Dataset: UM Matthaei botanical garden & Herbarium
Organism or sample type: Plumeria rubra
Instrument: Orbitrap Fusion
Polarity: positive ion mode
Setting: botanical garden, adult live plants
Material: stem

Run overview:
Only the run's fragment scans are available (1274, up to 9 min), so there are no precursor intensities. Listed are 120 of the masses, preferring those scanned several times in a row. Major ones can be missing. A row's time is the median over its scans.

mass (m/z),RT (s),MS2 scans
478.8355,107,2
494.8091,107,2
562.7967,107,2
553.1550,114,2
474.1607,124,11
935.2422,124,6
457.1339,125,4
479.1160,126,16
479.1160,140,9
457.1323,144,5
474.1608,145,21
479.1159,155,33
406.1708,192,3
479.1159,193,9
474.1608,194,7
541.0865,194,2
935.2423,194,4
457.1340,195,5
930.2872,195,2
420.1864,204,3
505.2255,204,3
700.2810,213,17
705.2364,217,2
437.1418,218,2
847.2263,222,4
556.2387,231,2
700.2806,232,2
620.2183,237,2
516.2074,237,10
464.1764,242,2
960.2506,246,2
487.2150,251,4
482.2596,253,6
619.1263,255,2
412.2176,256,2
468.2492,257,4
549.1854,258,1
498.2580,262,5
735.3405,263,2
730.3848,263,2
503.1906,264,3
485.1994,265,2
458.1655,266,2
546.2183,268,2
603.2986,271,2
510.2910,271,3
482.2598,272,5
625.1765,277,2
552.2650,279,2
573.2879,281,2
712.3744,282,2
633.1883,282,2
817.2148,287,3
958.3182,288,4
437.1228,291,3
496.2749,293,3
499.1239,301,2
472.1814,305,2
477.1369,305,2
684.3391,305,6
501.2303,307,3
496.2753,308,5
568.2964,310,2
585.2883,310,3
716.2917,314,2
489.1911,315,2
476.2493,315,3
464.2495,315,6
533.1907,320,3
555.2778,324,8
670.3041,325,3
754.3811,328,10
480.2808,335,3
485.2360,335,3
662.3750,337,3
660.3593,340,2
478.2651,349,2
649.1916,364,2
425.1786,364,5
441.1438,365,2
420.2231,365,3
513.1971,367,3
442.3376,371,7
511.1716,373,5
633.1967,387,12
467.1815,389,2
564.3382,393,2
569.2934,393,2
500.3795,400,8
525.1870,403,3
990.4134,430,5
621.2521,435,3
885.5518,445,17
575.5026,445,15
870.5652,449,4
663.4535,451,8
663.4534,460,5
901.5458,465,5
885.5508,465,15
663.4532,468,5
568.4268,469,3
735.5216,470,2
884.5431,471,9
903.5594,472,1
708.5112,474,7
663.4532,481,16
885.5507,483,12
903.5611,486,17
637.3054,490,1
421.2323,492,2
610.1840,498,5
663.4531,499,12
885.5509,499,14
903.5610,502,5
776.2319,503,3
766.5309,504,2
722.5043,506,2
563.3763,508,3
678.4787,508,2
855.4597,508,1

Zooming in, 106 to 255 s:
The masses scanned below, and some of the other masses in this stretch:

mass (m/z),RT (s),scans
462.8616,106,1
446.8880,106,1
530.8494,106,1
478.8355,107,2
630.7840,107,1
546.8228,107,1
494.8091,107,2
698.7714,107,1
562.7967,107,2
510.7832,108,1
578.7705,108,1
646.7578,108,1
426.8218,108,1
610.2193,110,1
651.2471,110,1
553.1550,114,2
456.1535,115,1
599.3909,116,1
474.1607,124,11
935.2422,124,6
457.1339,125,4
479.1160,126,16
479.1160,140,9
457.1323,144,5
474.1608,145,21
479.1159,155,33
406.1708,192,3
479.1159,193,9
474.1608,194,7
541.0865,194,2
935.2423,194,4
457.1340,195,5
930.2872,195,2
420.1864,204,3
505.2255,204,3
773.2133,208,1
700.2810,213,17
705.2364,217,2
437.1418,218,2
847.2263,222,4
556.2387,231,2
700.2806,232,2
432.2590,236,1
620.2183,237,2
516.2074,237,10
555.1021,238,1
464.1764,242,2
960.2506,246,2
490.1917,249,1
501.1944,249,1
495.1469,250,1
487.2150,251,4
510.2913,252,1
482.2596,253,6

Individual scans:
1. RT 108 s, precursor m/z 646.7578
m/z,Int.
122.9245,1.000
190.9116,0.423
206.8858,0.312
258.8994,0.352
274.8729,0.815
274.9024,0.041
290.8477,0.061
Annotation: Reads as inorganic or metal-containing ion. Estimated probability 0.80.

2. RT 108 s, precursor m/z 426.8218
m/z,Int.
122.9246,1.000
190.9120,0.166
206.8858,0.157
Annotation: Reads as inorganic or metal-containing ion. Estimated probability 0.80.

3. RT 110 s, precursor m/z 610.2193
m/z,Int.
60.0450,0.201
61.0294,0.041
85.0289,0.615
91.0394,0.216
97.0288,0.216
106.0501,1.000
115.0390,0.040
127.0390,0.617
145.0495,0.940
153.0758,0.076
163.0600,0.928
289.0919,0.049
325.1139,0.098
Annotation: By mass alone: 163.0600 C6H11O5+, 153.0758 C5H13O5+, 145.0495 C6H9O4+, 127.0390 C6H7O3+, 106.0501 C3H8NO3+, 97.0288 C5H5O2+, 91.0394 C3H7O3+, 85.0289 C4H5O2+. Possible markers: 163.0600 (hexose oxonium).

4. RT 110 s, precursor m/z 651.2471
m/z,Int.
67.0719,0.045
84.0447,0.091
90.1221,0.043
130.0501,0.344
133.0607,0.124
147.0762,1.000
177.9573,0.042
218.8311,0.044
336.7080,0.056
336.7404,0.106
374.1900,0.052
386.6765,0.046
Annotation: By mass alone: 147.0762 C5H11N2O3+, 130.0501 C5H8NO3+, 84.0447 C4H6NO+.

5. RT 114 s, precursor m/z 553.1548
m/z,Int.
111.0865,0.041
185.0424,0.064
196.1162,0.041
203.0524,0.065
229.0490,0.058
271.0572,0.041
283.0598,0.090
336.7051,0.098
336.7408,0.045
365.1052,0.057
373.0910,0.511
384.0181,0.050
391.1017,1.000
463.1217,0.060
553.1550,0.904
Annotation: Tentative composition C25H29O14+. Estimated probability 0.65.
Peaks:
553.1550 C25H29O14+ precursor
391.1017 C19H19O9+
373.0910 C19H17O8+
283.0598 C16H11O5+
229.0490 C13H9O4+

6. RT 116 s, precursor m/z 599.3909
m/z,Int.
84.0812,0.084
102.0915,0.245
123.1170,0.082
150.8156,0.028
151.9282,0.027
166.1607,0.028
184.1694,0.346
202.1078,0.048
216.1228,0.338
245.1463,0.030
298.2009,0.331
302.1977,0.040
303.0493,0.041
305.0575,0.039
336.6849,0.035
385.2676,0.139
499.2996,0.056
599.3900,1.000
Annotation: By mass alone: 123.1170 C9H15+, 102.0915 C5H12NO+, 84.0812 C5H10N+. Possible markers: 84.0812 (lysine or pipecolate immonium).

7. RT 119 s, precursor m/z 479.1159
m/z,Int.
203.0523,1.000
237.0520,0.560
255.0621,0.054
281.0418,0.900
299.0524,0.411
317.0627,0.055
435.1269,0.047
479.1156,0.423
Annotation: [M+Na]+ of C20H24O12; probably 15-Demethylplumieride, CC(O)C1=CC2(C=CC3C(C(=O)O)=COC(OC4OC(CO)C(O)C(O)C4O)C32)OC1=O or a near isomer. Estimated probability 0.72. Likely class: Prenol lipids.
Peaks:
479.1156 C20H24NaO12+ precursor
435.1269 C19H24NaO10+ (CO2 lost)
317.0627 C14H14NaO7+
299.0524 C14H12NaO6+
281.0418 C14H10NaO5+
255.0621 C13H12NaO4+
237.0520 C13H10NaO3+
203.0523 C6H12NaO6+

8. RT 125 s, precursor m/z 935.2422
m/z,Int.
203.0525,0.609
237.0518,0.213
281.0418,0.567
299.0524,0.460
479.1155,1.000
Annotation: Appears at about the same time as scan 7, and the two masses fit one molecule, C20H24O12, as [M+Na]+ there and [2M+Na]+ here. The ion is then C40H48NaO24+.
Peaks:
479.1155 C20H24NaO12+
299.0524 C14H12NaO6+
281.0418 C14H10NaO5+
237.0518 C13H10NaO3+
203.0525 C6H12NaO6+

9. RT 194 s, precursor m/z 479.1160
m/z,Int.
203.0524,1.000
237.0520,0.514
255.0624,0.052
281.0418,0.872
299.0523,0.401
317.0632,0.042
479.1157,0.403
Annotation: [M+Na]+ of C20H24O12; probably 15-Demethylplumieride, CC(O)C1=CC2(C=CC3C(C(=O)O)=COC(OC4OC(CO)C(O)C(O)C4O)C32)OC1=O or a near isomer. Estimated probability 0.72. Likely class: Prenol lipids.
Peaks:
479.1157 C20H24NaO12+ precursor
317.0632 C14H14NaO7+
299.0523 C14H12NaO6+
281.0418 C14H10NaO5+
255.0624 C13H12NaO4+
237.0520 C13H10NaO3+
203.0524 C6H12NaO6+

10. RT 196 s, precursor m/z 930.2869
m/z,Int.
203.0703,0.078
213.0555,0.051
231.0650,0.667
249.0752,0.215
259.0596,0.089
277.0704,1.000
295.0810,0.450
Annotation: Tentatively 15-Demethylplumieride, CC(O)C1=CC2(C=CC3C(C(=O)O)=COC(OC4OC(CO)C(O)C(O)C4O)C32)OC1=O or a related isomer (C20H24O12, [2M+NH4]+). Another ion of the same compound would help confirm this. Estimated probability 0.66.
Peaks:
295.0810 C14H15O7+
277.0704 C14H13O6+
259.0596 C14H11O5+
249.0752 C13H13O5+
231.0650 C13H11O4+
213.0555 C13H9O3+
203.0703 C12H11O3+

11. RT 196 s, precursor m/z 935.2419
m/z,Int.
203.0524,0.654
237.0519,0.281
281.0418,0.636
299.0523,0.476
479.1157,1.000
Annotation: Appears at about the same time as scan 9, and the two masses fit one molecule, C20H24O12, as [M+Na]+ there and [2M+Na]+ here. So this ion is probably C40H48NaO24+.
Peaks:
479.1157 C20H24NaO12+
299.0523 C14H12NaO6+
281.0418 C14H10NaO5+
237.0519 C13H10NaO3+
203.0524 C6H12NaO6+

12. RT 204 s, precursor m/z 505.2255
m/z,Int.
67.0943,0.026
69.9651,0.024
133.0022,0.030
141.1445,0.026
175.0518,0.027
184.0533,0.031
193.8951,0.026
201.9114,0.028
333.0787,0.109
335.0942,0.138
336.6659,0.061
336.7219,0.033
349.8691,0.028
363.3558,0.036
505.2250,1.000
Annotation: Tentative composition C21H38NaO12+.

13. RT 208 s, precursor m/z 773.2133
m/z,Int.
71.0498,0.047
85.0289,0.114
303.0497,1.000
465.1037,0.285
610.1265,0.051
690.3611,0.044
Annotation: C33H41O21+; most likely C33H40O21 as [M+H]+. No structure assigned. Estimated probability 1.00. Likely class: Flavonoids.
Candidates for C33H40O21 [M+H]+, with the chance of each:
CC1OC(OC2C(Oc3c(-c4ccc(O)c(O)c4)oc4cc(OC5OC(CO)C(O)C(O)C5O)cc(O)c4c3=O)OC(CO)C(O)C2O)C(O)C(O)C1O, p=8%
CC1OC(OCC2OC(Oc3c(-c4ccc(O)cc4)oc4cc(O)c(OC5OC(CO)C(O)C(O)C5O)c(O)c4c3=O)C(O)C(O)C2O)C(O)C(O)C1O, p=4%
CC1OC(OCC2OC(Oc3cc(O)c4c(=O)c(OC5OC(CO)C(O)C(O)C5O)c(-c5ccc(O)c(O)c5)oc4c3)C(O)C(O)C2O)C(O)C(O)C1O, p=3%
other, p=85%
Peaks:
465.1037 C21H21O12+
303.0497 C15H11O7+
85.0289 C4H5O2+
71.0498 C4H7O+

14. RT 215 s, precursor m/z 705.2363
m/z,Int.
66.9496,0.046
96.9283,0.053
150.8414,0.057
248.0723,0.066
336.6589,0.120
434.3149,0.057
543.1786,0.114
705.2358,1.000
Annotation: Tentative composition C32H42NaO16+. This scan alone may not settle the call.

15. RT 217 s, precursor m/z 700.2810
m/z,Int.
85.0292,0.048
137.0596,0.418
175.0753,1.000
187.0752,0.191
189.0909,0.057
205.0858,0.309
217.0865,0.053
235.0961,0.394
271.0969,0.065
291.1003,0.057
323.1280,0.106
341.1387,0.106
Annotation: C32H42O16, seen as [M+NH4]+. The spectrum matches Pinoresinol diglucoside, COc1cc(C2OCC3C(c4ccc(OC5OC(CO)C(O)C(O)C5O)c(OC)c4)OCC23)ccc1OC1OC(CO)C(O)C(O)C1O (MSI level 2). A positional isomer or stereoisomer could give the same spectrum. Class: Lignans, neolignans and related compounds > Lignan glycosides.
Peaks:
341.1387 C20H21O5+
323.1280 C20H19O4+
271.0969 C16H15O4+
235.0961 C13H15O4+
217.0865 C13H13O3+
205.0858 C12H13O3+
189.0909 C12H13O2+
187.0752 C12H11O2+
175.0753 C11H11O2+
137.0596 C8H9O2+
85.0292 C4H5O2+

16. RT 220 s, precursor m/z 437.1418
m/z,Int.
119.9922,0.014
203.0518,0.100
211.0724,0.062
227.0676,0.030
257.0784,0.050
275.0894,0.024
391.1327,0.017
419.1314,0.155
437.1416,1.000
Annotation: C19H26NaO10+; most likely C19H26O10 as [M+Na]+. No structure assigned. Estimated probability 0.96.
Peaks:
437.1416 C19H26NaO10+ precursor
419.1314 C19H24NaO9+ (H2O lost)
275.0894 C13H16NaO5+
257.0784 C13H14NaO4+
227.0676 C12H12NaO3+
211.0724 C12H12NaO2+
203.0518 C6H12NaO6+

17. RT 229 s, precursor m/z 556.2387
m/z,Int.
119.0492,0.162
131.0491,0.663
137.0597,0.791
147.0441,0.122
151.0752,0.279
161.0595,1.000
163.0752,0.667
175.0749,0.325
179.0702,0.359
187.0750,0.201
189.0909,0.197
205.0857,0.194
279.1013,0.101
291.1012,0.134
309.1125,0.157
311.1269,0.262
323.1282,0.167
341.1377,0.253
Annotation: Tentatively COc1cc(C(OC2OC(CO)C(O)C(O)C2O)C(CO)Oc2ccc(C=CCO)cc2OC)ccc1O or a related isomer (C26H34O12, [M+NH4]+). Estimated probability 0.53.
Peaks:
291.1012 C19H15O3+
279.1013 C18H15O3+
205.0857 C12H13O3+
189.0909 C12H13O2+
187.0750 C12H11O2+
179.0702 C10H11O3+
175.0749 C11H11O2+
163.0752 C10H11O2+
161.0595 C10H9O2+
151.0752 C9H11O2+
147.0441 C9H7O2+
137.0597 C8H9O2+
131.0491 C9H7O+
119.0492 C8H7O+

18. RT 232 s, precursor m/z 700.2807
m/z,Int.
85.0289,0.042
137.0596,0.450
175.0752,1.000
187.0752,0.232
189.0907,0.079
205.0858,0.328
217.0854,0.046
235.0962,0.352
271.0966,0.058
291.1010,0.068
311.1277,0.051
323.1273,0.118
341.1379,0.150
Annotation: C32H42O16, seen as [M+NH4]+. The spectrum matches Pinoresinol diglucoside, COc1cc(C2OCC3C(c4ccc(OC5OC(CO)C(O)C(O)C5O)c(OC)c4)OCC23)ccc1OC1OC(CO)C(O)C(O)C1O (MSI level 2). A positional isomer or stereoisomer could give the same spectrum. Class: Lignans, neolignans and related compounds / Lignan glycosides.
Peaks:
341.1379 C20H21O5+
323.1273 C20H19O4+
311.1277 C19H19O4+
291.1010 C19H15O3+
271.0966 C16H15O4+
235.0962 C13H15O4+
217.0854 C13H13O3+
205.0858 C12H13O3+
189.0907 C12H13O2+
187.0752 C12H11O2+
175.0752 C11H11O2+
137.0596 C8H9O2+
85.0289 C4H5O2+

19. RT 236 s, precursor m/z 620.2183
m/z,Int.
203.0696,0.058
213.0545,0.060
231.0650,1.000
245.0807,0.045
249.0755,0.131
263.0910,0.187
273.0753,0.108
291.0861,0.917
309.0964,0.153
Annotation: C26H38NO16+; most likely C26H34O16 as [M+NH4]+. No structure assigned. Estimated probability 0.97. Likely class: Organooxygen compounds.
Peaks:
309.0964 C15H17O7+
291.0861 C15H15O6+
273.0753 C15H13O5+
263.0910 C14H15O5+
249.0755 C13H13O5+
245.0807 C14H13O4+
231.0650 C13H11O4+
213.0545 C13H9O3+
203.0696 C12H11O3+

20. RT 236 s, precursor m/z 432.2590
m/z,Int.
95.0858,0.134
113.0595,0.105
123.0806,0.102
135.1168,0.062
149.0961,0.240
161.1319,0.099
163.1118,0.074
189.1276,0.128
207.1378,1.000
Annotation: C21H38NO8+; most likely C21H34O8 as [M+NH4]+. No structure assigned. Estimated probability 0.95.
Peaks:
207.1378 C13H19O2+
189.1276 C13H17O+
163.1118 C11H15O+
161.1319 C12H17+
149.0961 C10H13O+
135.1168 C10H15+
123.0806 C8H11O+
113.0595 C6H9O2+
95.0858 C7H11+

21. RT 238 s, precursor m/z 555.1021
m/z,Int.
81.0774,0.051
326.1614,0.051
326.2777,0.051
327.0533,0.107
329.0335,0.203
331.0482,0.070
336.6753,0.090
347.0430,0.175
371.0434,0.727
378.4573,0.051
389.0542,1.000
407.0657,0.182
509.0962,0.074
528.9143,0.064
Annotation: Candidate ion formulas, none certain: C21H23N4O12S+, score 0.10.

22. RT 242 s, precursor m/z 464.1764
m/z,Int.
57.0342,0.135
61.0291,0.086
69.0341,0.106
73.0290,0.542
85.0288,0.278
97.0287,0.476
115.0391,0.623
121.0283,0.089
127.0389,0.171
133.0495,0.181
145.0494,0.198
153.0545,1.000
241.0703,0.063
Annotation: Putatively Gaultherin (C19H26O12, [M+NH4]+): COC(=O)c1ccccc1OC1OC(COC2OCC(O)C(O)C2O)C(O)C(O)C1O Stereochemistry is not determined. Class: Organooxygen compounds.
Peaks:
241.0703 C11H13O6+
153.0545 C8H9O3+
145.0494 C6H9O4+
133.0495 C5H9O4+
127.0389 C6H7O3+
121.0283 C7H5O2+
115.0391 C5H7O3+
97.0287 C5H5O2+
85.0288 C4H5O2+
73.0290 C3H5O2+
69.0341 C4H5O+
61.0291 C2H5O2+
57.0342 C3H5O+

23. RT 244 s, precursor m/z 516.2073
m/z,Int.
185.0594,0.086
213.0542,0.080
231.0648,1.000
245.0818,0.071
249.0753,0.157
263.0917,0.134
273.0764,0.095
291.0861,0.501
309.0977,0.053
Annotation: C23H34NO12+; most likely C23H30O12 as [M+NH4]+. No structure assigned. Estimated probability 0.75.
Candidates for C23H30O12 [M+NH4]+, with the chance of each:
CCOC(=O)CCc1cc2c(CCOC(C)=O)coc2c(O)c1OC1OC(CO)C(O)C(O)C1O (in silico), p=20%
other, p=80%
Peaks:
309.0977 C15H17O7+
291.0861 C15H15O6+
273.0764 C15H13O5+
263.0917 C14H15O5+
249.0753 C13H13O5+
245.0818 C14H13O4+
231.0648 C13H11O4+
213.0542 C13H9O3+
185.0594 C12H9O2+

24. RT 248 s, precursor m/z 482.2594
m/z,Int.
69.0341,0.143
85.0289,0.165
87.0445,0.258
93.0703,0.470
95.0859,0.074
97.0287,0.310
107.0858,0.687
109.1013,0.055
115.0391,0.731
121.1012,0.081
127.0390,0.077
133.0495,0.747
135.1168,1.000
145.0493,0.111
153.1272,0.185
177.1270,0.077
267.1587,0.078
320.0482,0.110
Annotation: C21H40NO11+; most likely C21H36O11 as [M+NH4]+. No structure assigned. Estimated probability 0.98. Likely class: Prenol lipids.
Peaks:
177.1270 C12H17O+
153.1272 C10H17O+
145.0493 C6H9O4+
135.1168 C10H15+
133.0495 C5H9O4+
127.0390 C6H7O3+
121.1012 C9H13+
115.0391 C5H7O3+
109.1013 C8H13+
107.0858 C8H11+
97.0287 C5H5O2+
95.0859 C7H11+
93.0703 C7H9+
87.0445 C4H7O2+
85.0289 C4H5O2+
69.0341 C4H5O+

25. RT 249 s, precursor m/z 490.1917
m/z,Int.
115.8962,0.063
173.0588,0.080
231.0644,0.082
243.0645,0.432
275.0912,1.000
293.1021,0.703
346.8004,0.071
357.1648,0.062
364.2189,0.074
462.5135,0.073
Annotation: C21H32NO12+; most likely C21H28O12 as [M+NH4]+. No structure assigned. Estimated probability 0.80.
Candidates for C21H28O12 [M+NH4]+, with the chance of each:
COC(=O)C1COC(OC2OC(CO)C(O)C(O)C2O)C2C1C=CC21C=C(C(C)O)C(=O)O1, p=12%
other, p=88%
Peaks:
293.1021 C15H17O6+
243.0645 C14H11O4+
231.0644 C13H11O4+
173.0588 C11H9O2+

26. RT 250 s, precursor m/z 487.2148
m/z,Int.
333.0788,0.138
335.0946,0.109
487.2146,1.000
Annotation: Appears at about the same time as scan 24, and the two masses fit one molecule, C21H36O11, as [M+NH4]+ there and [M+Na]+ here. That would make the ion C21H36NaO11+.
Candidates for C21H36O11 [M+Na]+, with the chance of each:
C=CC(C)(CCC=C(C)CO)OC1OC(COC2OCC(O)C(O)C2O)C(O)C(O)C1O, p=8%
C=CC(C)(CCC=C(C)CO)OC1OC(COC2OCC(O)(CO)C2O)C(O)C(O)C1O, p=5%
other, p=87%
Peaks:
487.2146 C21H36NaO11+ precursor
335.0946 C11H20NaO10+
333.0788 C11H18NaO10+

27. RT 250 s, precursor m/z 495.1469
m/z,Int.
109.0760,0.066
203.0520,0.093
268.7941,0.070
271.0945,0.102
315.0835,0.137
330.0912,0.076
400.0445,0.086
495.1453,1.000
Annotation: Appears at about the same time as scan 25, and together they fit one molecule, C21H28O12, as [M+NH4]+ there and [M+Na]+ here. The ion is then C21H28NaO12+.
Peaks:
495.1453 C21H28NaO12+ precursor
315.0835 C15H16NaO6+
271.0945 C14H16NaO4+
203.0520 C6H12NaO6+

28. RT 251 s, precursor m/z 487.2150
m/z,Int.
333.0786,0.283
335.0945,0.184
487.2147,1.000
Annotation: Elutes with scan 24, and together they fit one molecule, C21H36O11, as [M+NH4]+ there and [M+Na]+ here. That would make the ion C21H36NaO11+.
Candidates for C21H36O11 [M+Na]+, with the chance of each:
C=CC(C)(CCC=C(C)CO)OC1OC(COC2OCC(O)C(O)C2O)C(O)C(O)C1O, p=35%
C=CC(C)(CCC=C(C)CO)OC1OC(COC2OCC(O)(CO)C2O)C(O)C(O)C1O, p=9%
other, p=56%
Peaks:
487.2147 C21H36NaO11+ precursor
335.0945 C11H20NaO10+
333.0786 C11H18NaO10+

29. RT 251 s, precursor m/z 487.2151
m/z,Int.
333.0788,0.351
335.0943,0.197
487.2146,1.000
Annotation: Elutes with scan 24, and together they fit one molecule, C21H36O11, as [M+NH4]+ there and [M+Na]+ here. That would make the ion C21H36NaO11+.
Candidates for C21H36O11 [M+Na]+, with the chance of each:
C=CC(C)(CCC=C(C)CO)OC1OC(COC2OCC(O)C(O)C2O)C(O)C(O)C1O, p=8%
C=CC(C)(CCC=C(C)CO)OC1OC(COC2OCC(O)(CO)C2O)C(O)C(O)C1O, p=5%
other, p=87%
Peaks:
487.2146 C21H36NaO11+ precursor
335.0943 C11H20NaO10+
333.0788 C11H18NaO10+

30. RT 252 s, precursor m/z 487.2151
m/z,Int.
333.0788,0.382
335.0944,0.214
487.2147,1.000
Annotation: Comes out with scan 24, and the two masses fit one molecule, C21H36O11, as [M+NH4]+ there and [M+Na]+ here. Tentatively C=CC(C)(CCC=C(C)CO)OC1OC(COC2OCC(O)C(O)C2O)C(O)C(O)C1O or a related isomer (C21H36O11, [M+Na]+). Estimated probability 0.52. Likely class: Fatty Acyls.
Candidates for C21H36O11 [M+Na]+, with the chance of each:
C=CC(C)(CCC=C(C)CO)OC1OC(COC2OCC(O)C(O)C2O)C(O)C(O)C1O, p=17%
other, p=83%
Peaks:
487.2147 C21H36NaO11+ precursor
335.0944 C11H20NaO10+
333.0788 C11H18NaO10+

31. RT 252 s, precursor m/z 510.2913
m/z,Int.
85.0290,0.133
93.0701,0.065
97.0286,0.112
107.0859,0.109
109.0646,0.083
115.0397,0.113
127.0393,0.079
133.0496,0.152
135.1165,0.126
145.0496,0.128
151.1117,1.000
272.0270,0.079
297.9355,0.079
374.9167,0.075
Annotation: Tentative composition C23H44NO11+. Another ion of the same compound would help confirm this. Estimated probability 0.75.
Peaks:
151.1117 C10H15O+
145.0496 C6H9O4+
135.1165 C10H15+
133.0496 C5H9O4+
127.0393 C6H7O3+
115.0397 C5H7O3+
109.0646 C7H9O+
107.0859 C8H11+
97.0286 C5H5O2+
93.0701 C7H9+
85.0290 C4H5O2+

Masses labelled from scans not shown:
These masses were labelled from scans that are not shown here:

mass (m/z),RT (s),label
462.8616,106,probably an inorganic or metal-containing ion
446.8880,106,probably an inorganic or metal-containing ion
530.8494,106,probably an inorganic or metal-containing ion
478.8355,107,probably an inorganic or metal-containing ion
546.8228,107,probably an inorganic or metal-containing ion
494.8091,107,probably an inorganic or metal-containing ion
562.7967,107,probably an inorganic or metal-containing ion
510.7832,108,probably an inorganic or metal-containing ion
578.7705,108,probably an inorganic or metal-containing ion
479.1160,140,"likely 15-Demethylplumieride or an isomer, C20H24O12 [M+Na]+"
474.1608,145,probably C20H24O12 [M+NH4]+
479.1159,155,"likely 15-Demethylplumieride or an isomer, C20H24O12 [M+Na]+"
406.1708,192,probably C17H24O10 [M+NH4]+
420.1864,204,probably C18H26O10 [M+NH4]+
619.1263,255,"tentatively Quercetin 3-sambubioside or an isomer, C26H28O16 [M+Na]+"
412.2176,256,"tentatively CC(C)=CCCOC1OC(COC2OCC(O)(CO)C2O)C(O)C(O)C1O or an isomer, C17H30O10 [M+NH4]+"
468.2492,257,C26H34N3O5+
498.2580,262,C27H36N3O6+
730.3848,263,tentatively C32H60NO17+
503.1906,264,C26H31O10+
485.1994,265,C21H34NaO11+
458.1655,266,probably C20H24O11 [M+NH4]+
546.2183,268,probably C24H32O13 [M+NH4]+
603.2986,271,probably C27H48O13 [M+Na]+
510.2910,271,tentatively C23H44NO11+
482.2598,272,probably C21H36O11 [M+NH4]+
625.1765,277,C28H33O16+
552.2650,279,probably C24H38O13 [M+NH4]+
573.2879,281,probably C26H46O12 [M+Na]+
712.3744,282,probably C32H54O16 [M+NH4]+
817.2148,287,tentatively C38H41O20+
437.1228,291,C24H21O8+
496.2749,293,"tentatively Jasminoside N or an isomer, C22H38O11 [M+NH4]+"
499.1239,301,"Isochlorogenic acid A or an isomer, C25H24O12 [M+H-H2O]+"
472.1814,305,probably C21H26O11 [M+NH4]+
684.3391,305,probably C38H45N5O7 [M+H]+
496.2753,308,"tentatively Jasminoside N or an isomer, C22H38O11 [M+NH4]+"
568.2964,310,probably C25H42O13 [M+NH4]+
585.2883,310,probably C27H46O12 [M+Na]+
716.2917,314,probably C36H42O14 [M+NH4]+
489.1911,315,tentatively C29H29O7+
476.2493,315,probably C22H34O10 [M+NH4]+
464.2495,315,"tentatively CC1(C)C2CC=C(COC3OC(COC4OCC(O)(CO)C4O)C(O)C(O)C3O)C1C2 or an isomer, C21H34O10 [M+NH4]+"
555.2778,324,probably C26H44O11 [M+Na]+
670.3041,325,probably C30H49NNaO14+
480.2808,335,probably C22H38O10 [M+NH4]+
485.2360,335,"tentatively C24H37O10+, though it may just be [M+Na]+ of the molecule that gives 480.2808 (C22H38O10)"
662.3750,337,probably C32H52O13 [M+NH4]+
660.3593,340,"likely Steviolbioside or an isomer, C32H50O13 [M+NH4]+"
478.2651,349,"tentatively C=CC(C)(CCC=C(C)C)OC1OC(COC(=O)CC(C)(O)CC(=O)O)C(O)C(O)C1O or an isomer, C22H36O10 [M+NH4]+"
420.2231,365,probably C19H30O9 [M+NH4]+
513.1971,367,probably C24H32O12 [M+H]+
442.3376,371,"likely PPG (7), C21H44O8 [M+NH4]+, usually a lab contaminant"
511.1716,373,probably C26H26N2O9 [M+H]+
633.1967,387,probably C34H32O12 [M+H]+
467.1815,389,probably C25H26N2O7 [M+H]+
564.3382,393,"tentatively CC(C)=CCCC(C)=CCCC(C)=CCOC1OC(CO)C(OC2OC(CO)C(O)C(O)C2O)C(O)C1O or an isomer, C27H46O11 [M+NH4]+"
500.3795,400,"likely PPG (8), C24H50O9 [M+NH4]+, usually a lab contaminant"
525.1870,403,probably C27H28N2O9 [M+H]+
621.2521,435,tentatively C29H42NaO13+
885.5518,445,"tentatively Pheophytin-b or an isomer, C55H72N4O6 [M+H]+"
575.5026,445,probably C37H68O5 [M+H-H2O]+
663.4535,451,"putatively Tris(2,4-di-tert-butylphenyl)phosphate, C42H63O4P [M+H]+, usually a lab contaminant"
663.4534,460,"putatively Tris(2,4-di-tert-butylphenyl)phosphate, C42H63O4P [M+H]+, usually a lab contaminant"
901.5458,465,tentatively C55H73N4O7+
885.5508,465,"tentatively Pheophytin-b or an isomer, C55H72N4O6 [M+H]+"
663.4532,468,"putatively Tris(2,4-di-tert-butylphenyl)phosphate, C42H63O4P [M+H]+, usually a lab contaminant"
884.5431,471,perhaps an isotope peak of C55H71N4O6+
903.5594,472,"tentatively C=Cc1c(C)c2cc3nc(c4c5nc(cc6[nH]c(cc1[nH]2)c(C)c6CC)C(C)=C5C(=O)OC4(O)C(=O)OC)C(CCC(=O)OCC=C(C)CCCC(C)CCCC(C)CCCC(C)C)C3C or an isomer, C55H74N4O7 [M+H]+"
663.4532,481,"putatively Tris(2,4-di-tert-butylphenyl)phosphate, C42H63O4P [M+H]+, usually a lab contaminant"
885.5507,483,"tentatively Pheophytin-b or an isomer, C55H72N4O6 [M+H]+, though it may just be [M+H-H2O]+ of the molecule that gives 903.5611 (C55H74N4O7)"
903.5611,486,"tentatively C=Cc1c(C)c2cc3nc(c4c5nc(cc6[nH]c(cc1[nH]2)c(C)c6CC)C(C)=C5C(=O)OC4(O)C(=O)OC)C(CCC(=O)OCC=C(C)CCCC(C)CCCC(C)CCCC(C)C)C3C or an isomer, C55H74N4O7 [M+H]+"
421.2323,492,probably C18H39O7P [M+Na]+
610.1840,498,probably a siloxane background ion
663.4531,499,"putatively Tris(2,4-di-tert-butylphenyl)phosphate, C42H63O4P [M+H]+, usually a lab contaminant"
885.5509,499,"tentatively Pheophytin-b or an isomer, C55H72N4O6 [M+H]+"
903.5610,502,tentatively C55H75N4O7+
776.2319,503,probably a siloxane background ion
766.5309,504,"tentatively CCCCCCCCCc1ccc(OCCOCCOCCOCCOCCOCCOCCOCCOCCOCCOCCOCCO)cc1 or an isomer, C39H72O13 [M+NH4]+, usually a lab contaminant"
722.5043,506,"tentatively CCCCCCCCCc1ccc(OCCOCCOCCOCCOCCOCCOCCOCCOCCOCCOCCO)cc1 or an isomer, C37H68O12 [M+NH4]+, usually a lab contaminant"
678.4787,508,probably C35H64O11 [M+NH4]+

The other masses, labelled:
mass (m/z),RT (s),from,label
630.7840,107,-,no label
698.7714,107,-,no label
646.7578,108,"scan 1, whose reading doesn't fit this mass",no label
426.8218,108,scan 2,probably an inorganic or metal-containing ion
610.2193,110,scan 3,no label
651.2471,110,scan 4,no label
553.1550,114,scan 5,tentatively C25H29O14+
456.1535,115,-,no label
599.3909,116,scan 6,no label
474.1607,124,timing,probably [M+NH4]+ of the molecule that gives 479.1160 (likely 15-Demethylplumieride or an isomer)
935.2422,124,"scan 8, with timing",probably [2M+Na]+ of the molecule that gives 479.1160 (likely 15-Demethylplumieride or an isomer)
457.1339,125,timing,probably [M+H]+ of the molecule that gives 479.1160 (likely 15-Demethylplumieride or an isomer)
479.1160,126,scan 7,"likely 15-Demethylplumieride or an isomer, C20H24O12 [M+Na]+"
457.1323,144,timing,probably [M+H]+ of the molecule that gives 479.1160 (likely 15-Demethylplumieride or an isomer)
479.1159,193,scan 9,"likely 15-Demethylplumieride or an isomer, C20H24O12 [M+Na]+"
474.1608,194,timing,probably [M+NH4]+ of the molecule that gives 479.1159 (likely 15-Demethylplumieride or an isomer)
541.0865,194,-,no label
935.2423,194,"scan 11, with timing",probably [2M+Na]+ of the molecule that gives 479.1159 (likely 15-Demethylplumieride or an isomer)
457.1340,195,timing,probably [M+H]+ of the molecule that gives 479.1159 (likely 15-Demethylplumieride or an isomer)
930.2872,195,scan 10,"tentatively 15-Demethylplumieride or an isomer, C20H24O12 [2M+NH4]+"
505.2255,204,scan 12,tentatively C21H38NaO12+
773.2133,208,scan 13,probably C33H40O21 [M+H]+
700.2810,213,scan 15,"putatively Pinoresinol diglucoside or an isomer, C32H42O16 [M+NH4]+"
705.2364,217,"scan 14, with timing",probably [M+Na]+ of the molecule that gives 700.2810 (putatively Pinoresinol diglucoside or an isomer)
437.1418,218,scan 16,probably C19H26O10 [M+Na]+
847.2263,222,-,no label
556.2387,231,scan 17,"tentatively COc1cc(C(OC2OC(CO)C(O)C(O)C2O)C(CO)Oc2ccc(C=CCO)cc2OC)ccc1O or an isomer, C26H34O12 [M+NH4]+"
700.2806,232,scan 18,"putatively Pinoresinol diglucoside or an isomer, C32H42O16 [M+NH4]+"
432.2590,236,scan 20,probably C21H34O8 [M+NH4]+
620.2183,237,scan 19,probably C26H34O16 [M+NH4]+
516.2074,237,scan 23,probably C23H30O12 [M+NH4]+
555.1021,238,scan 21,no label
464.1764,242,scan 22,"putatively Gaultherin or an isomer, C19H26O12 [M+NH4]+"
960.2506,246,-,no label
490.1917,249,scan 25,probably C21H28O12 [M+NH4]+
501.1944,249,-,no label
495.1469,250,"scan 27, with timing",probably [M+Na]+ of the molecule that gives 490.1917 (C21H28O12)
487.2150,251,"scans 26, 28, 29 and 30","tentatively C=CC(C)(CCC=C(C)CO)OC1OC(COC2OCC(O)C(O)C2O)C(O)C(O)C1O or an isomer, C21H36O11 [M+Na]+"
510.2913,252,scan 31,tentatively C23H44NO11+
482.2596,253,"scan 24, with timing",probably [M+NH4]+ of the molecule that gives 487.2150 (C21H36O11)
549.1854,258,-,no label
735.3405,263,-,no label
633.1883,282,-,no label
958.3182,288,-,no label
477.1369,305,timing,probably [M+Na]+ of the molecule that gives 472.1814 (C21H26O11)
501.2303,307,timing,probably [M+Na]+ of the molecule that gives 496.2753 (tentatively Jasminoside N or an isomer)
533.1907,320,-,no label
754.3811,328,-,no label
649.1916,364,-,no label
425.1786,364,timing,probably [M+Na]+ of the molecule that gives 420.2231 (C19H30O9)
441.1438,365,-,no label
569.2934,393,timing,probably [M+Na]+ of the molecule that gives 564.3382 (C27H46O11)
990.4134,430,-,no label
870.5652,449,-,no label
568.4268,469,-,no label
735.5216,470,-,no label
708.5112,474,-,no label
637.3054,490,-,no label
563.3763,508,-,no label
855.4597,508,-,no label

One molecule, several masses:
- At 126 s, 4 masses probably come from one molecule, likely 15-Demethylplumieride or an isomer (C20H24O12): 479.1160 [M+Na]+, 457.1339 [M+H]+, 474.1607 [M+NH4]+ and 935.2422 [2M+Na]+.
- At 140 s, 2 masses probably come from one molecule, likely 15-Demethylplumieride or an isomer (C20H24O12): 479.1160 [M+Na]+ and 457.1323 [M+H]+.
- At 193 s, 4 masses probably come from one molecule, likely 15-Demethylplumieride or an isomer (C20H24O12): 479.1159 [M+Na]+, 457.1340 [M+H]+, 474.1608 [M+NH4]+ and 935.2423 [2M+Na]+.
- At 213 s, 2 masses probably come from one molecule, putatively Pinoresinol diglucoside or an isomer (C32H42O16): 700.2810 [M+NH4]+ and 705.2364 [M+Na]+.
- At 249 s, 2 masses probably come from one molecule, C21H28O12: 490.1917 [M+NH4]+ and 495.1469 [M+Na]+.
- At 251 s, 2 masses probably come from one molecule, tentatively C=CC(C)(CCC=C(C)CO)OC1OC(COC2OCC(O)C(O)C2O)C(O)C(O)C1O or an isomer (C21H36O11): 487.2150 [M+Na]+ and 482.2596 [M+NH4]+.
- At 305 s, 2 masses probably come from one molecule, C21H26O11: 472.1814 [M+NH4]+ and 477.1369 [M+Na]+.
- At 308 s, 2 masses probably come from one molecule, tentatively Jasminoside N or an isomer (C22H38O11): 496.2753 [M+NH4]+ and 501.2303 [M+Na]+.
- At 365 s, 2 masses probably come from one molecule, C19H30O9: 420.2231 [M+NH4]+ and 425.1786 [M+Na]+.
- At 393 s, 2 masses probably come from one molecule, tentatively CC(C)=CCCC(C)=CCCC(C)=CCOC1OC(CO)C(OC2OC(CO)C(O)C(O)C2O)C(O)C1O or an isomer (C27H46O11): 564.3382 [M+NH4]+ and 569.2934 [M+Na]+.